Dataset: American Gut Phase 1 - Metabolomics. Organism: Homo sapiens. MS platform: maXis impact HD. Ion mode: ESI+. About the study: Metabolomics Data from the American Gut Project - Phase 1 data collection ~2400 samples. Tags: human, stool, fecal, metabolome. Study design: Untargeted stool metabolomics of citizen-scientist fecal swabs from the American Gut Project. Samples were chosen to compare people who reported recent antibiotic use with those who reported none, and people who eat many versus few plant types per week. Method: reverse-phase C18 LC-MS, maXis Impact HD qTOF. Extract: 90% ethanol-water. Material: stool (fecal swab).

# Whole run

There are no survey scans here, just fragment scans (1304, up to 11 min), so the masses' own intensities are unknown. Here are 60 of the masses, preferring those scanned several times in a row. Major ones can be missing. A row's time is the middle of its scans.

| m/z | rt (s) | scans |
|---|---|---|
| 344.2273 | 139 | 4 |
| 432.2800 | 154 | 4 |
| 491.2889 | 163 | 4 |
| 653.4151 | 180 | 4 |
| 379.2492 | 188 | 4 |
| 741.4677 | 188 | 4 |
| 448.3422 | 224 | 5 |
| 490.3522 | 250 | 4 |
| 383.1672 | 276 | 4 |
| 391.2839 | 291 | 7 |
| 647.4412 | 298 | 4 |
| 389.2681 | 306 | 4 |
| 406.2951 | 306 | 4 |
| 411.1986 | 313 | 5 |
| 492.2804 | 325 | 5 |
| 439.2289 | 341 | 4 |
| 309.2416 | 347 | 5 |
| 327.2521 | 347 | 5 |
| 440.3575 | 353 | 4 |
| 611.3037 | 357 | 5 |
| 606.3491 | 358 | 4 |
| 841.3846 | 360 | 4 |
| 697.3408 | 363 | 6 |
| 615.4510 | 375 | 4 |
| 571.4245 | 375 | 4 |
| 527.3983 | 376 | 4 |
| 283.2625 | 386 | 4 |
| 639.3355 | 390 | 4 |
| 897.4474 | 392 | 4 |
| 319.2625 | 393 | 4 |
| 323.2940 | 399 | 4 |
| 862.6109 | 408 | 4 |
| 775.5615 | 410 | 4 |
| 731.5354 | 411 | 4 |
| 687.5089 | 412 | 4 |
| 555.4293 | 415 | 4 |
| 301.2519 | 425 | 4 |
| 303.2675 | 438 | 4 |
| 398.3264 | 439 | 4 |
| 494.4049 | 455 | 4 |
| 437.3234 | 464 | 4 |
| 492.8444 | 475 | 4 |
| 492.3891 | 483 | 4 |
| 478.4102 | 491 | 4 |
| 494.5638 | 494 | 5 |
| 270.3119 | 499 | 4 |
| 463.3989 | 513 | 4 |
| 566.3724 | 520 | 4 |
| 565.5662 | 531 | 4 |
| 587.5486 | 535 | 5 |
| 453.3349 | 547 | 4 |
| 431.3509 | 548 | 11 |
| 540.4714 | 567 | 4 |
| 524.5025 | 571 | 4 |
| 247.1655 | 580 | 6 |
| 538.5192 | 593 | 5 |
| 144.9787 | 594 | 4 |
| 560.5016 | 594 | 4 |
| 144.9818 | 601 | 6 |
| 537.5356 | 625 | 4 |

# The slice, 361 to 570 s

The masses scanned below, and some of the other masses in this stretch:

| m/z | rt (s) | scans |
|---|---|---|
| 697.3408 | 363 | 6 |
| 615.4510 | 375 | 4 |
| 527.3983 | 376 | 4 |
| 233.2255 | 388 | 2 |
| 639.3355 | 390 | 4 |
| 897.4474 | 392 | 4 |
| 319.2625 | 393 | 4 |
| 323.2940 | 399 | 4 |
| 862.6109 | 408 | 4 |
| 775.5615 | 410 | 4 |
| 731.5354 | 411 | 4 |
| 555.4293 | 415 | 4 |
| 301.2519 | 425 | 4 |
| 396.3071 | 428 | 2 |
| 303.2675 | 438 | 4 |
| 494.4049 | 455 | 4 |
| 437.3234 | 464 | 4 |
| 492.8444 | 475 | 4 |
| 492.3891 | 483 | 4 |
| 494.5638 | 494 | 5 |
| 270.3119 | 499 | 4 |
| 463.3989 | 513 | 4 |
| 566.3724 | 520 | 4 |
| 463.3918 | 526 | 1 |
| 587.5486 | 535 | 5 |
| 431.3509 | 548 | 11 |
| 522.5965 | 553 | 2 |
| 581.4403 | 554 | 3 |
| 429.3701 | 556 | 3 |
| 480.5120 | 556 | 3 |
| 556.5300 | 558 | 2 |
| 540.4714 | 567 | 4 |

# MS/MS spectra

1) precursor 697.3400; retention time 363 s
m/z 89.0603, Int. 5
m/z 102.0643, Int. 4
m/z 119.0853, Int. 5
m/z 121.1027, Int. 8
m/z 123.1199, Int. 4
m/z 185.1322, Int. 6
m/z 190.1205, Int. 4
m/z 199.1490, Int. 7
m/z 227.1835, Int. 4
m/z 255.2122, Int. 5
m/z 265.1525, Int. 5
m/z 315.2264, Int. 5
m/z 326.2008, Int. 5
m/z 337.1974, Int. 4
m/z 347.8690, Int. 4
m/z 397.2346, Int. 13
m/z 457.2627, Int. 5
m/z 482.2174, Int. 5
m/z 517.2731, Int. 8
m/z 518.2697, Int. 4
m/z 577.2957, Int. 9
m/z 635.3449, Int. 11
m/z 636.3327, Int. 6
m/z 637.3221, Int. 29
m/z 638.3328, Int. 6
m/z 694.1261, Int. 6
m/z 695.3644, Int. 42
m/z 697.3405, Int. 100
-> Ion formula probably C33H54NaO14+. A better scan would help confirm this.

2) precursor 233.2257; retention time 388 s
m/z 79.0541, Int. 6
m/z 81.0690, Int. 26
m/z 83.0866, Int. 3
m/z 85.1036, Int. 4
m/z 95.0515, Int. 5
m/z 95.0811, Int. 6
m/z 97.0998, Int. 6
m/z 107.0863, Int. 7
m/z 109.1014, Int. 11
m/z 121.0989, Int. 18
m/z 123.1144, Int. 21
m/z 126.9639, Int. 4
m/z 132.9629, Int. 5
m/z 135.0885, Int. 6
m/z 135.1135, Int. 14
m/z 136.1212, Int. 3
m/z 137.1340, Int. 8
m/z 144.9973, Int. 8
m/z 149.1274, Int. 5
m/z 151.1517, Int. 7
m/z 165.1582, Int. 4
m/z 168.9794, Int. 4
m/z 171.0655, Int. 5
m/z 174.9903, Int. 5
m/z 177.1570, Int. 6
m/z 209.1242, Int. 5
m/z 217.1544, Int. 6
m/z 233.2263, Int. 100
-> Ion formula probably C17H29+. A better scan would help confirm this.

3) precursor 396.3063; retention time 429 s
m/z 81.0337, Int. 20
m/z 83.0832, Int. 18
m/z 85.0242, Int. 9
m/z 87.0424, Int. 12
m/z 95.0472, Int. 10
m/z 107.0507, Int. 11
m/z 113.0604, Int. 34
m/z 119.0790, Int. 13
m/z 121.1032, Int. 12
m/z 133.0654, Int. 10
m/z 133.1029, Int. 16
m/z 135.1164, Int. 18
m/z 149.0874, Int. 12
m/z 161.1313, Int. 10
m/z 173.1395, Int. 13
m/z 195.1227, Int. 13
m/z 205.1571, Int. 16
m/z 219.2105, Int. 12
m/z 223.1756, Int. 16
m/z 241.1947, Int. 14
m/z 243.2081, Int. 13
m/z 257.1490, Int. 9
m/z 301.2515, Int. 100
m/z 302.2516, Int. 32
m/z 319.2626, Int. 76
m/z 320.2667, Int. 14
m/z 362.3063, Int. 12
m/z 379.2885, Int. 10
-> Low-mass fragments fit 161.1313 C12H17+, 135.1164 C10H15+, 113.0604 C6H9O2+, 81.0337 C5H5O+.

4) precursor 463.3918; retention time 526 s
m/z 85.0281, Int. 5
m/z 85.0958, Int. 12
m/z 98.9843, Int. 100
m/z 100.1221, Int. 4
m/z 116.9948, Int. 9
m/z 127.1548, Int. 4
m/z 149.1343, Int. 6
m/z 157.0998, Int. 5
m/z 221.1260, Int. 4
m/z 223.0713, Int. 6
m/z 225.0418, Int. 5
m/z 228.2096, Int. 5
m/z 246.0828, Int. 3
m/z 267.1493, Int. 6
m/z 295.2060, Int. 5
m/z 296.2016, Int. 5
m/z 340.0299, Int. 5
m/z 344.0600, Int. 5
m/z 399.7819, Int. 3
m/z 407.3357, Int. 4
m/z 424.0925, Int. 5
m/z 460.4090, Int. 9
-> Ion formula probably C26H56O4P+. Another ion of the same compound would help confirm this.
Peak assignments: 98.9843 H4O4P+

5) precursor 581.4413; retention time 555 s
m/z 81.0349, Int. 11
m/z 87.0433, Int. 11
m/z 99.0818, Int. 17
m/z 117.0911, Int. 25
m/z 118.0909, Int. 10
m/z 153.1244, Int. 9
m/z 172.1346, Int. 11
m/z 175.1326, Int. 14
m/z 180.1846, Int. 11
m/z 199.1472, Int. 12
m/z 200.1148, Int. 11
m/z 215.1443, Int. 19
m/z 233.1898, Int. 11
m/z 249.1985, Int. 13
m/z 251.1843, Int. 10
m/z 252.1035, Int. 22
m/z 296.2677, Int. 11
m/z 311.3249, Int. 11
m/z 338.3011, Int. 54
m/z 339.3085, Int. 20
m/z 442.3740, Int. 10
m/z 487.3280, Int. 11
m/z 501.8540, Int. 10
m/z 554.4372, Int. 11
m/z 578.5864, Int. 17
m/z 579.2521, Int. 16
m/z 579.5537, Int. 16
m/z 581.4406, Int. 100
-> Ion formula probably C32H62NaO7+. Another ion of the same compound would help confirm this.

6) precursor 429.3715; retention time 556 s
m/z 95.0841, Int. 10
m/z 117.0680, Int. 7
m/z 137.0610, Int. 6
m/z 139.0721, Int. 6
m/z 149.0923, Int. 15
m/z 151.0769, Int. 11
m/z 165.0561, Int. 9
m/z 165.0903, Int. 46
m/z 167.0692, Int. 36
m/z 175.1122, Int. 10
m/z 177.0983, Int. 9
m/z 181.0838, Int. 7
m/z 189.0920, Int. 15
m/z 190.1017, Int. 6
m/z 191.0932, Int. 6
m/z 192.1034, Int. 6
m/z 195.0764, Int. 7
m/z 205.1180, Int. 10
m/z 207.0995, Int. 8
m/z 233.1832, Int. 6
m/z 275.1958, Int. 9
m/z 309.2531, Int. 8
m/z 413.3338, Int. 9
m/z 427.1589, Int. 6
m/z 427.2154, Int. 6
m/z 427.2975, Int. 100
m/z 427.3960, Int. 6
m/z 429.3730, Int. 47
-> Ion formula probably C29H49O2+.

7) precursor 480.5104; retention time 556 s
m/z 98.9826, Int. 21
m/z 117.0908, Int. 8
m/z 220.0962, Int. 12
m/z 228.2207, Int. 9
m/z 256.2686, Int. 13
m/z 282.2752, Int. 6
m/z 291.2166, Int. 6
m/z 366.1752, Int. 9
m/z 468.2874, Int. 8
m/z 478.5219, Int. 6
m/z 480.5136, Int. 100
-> Ion formula probably C32H66NO+. A better scan would help confirm this.

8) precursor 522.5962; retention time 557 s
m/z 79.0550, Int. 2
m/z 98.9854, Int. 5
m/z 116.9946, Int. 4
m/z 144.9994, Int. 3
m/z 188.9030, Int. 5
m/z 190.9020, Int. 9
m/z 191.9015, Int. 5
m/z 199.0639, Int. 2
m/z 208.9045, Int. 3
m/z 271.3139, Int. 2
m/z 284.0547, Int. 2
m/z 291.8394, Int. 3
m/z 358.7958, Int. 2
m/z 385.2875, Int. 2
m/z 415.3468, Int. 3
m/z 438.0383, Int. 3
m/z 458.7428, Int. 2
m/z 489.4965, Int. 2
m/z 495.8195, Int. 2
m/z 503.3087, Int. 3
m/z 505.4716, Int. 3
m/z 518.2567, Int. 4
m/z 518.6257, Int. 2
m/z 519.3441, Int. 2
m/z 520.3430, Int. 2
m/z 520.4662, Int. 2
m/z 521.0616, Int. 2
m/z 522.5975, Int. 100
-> Ion formula probably C36H76N+.

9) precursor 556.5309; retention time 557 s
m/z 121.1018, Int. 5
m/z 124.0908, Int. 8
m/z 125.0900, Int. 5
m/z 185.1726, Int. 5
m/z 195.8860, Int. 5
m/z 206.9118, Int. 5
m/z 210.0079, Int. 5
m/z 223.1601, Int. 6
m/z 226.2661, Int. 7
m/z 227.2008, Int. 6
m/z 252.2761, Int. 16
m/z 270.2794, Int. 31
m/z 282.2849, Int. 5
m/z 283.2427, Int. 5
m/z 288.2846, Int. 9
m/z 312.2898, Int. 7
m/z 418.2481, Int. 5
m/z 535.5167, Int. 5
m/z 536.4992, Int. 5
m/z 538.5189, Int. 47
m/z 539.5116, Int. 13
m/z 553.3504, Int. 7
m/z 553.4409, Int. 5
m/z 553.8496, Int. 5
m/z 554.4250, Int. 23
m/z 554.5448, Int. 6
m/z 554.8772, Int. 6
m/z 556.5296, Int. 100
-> Ion formula probably C34H70NO4+.

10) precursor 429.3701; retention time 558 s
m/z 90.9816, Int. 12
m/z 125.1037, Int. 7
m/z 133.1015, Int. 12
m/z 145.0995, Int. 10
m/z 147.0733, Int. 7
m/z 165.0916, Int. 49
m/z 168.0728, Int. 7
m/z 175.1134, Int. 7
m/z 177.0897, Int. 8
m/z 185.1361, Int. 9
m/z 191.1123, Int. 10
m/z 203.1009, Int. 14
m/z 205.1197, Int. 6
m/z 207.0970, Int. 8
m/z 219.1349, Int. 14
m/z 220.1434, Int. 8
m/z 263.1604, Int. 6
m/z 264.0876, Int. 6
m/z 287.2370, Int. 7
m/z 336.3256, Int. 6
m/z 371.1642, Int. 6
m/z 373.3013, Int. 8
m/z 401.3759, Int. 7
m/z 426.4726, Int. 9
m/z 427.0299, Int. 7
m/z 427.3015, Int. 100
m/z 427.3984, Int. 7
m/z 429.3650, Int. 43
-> The ion is C29H49O2+. A better scan would help confirm this.

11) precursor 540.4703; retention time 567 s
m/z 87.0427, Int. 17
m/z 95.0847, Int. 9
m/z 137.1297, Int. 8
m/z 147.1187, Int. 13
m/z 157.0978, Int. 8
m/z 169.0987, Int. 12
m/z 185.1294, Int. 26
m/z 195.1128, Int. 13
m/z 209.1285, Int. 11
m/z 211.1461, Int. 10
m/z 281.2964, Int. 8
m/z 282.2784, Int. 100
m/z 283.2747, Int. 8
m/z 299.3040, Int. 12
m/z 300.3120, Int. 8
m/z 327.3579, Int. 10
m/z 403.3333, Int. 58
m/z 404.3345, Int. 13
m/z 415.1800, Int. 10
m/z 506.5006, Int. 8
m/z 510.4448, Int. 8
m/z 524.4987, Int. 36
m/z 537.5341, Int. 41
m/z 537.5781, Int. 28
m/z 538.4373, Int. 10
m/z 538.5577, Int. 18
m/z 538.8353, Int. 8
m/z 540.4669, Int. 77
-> Low-mass fragments fit 95.0847 C7H11+.

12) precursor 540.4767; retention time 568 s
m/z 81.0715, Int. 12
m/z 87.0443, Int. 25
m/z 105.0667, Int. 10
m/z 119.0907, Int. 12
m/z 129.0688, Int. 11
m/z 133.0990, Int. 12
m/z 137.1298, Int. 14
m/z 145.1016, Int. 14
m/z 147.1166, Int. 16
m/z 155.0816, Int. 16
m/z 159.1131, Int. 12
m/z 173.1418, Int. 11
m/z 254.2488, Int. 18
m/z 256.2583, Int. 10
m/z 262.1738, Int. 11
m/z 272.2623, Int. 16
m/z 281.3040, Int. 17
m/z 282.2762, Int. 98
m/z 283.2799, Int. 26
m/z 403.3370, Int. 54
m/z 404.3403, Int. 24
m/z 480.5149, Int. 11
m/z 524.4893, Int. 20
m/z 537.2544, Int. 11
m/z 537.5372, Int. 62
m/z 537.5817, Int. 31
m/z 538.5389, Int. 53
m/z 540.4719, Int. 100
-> Ion formula probably C34H63NNaO2+. Another ion of the same compound would help confirm this. Some main peaks are unassigned, so the spectrum may be mixed.

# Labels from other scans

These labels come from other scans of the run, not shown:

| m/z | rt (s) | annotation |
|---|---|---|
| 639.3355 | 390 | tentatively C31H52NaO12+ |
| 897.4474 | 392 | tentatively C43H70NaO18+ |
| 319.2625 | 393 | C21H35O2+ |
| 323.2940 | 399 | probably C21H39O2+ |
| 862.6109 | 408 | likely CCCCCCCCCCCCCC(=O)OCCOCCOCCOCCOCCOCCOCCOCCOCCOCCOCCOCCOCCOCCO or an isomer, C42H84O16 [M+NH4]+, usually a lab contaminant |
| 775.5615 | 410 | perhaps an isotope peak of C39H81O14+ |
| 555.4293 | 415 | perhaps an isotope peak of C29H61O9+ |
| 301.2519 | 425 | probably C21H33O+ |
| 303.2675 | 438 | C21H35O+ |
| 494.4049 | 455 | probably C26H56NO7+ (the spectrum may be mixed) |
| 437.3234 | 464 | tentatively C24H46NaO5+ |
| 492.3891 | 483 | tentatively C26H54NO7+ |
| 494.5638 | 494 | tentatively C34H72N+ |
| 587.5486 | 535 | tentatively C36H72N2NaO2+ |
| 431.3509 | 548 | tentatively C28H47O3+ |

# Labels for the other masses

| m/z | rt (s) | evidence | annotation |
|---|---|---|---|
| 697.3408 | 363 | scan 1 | tentatively C33H54NaO14+ |
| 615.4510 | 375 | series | likely an ethoxylated polymer, one of a series 44.026 Da apart in neutral mass |
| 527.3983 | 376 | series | likely an ethoxylated polymer, one of a series 44.026 Da apart in neutral mass |
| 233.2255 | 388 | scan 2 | tentatively C17H29+ |
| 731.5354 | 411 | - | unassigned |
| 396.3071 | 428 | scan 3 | unassigned |
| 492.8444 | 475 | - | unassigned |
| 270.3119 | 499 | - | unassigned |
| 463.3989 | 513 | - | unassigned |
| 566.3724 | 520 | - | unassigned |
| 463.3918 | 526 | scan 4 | tentatively C26H56O4P+ |
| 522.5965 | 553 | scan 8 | tentatively C36H76N+ |
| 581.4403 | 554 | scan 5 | tentatively C32H62NaO7+ |
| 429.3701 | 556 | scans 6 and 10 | tentatively C29H49O2+ |
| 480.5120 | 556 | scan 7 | tentatively C32H66NO+ |
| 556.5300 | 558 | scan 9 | tentatively C34H70NO4+ |
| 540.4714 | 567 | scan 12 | tentatively C34H63NNaO2+ (the spectrum may be mixed) |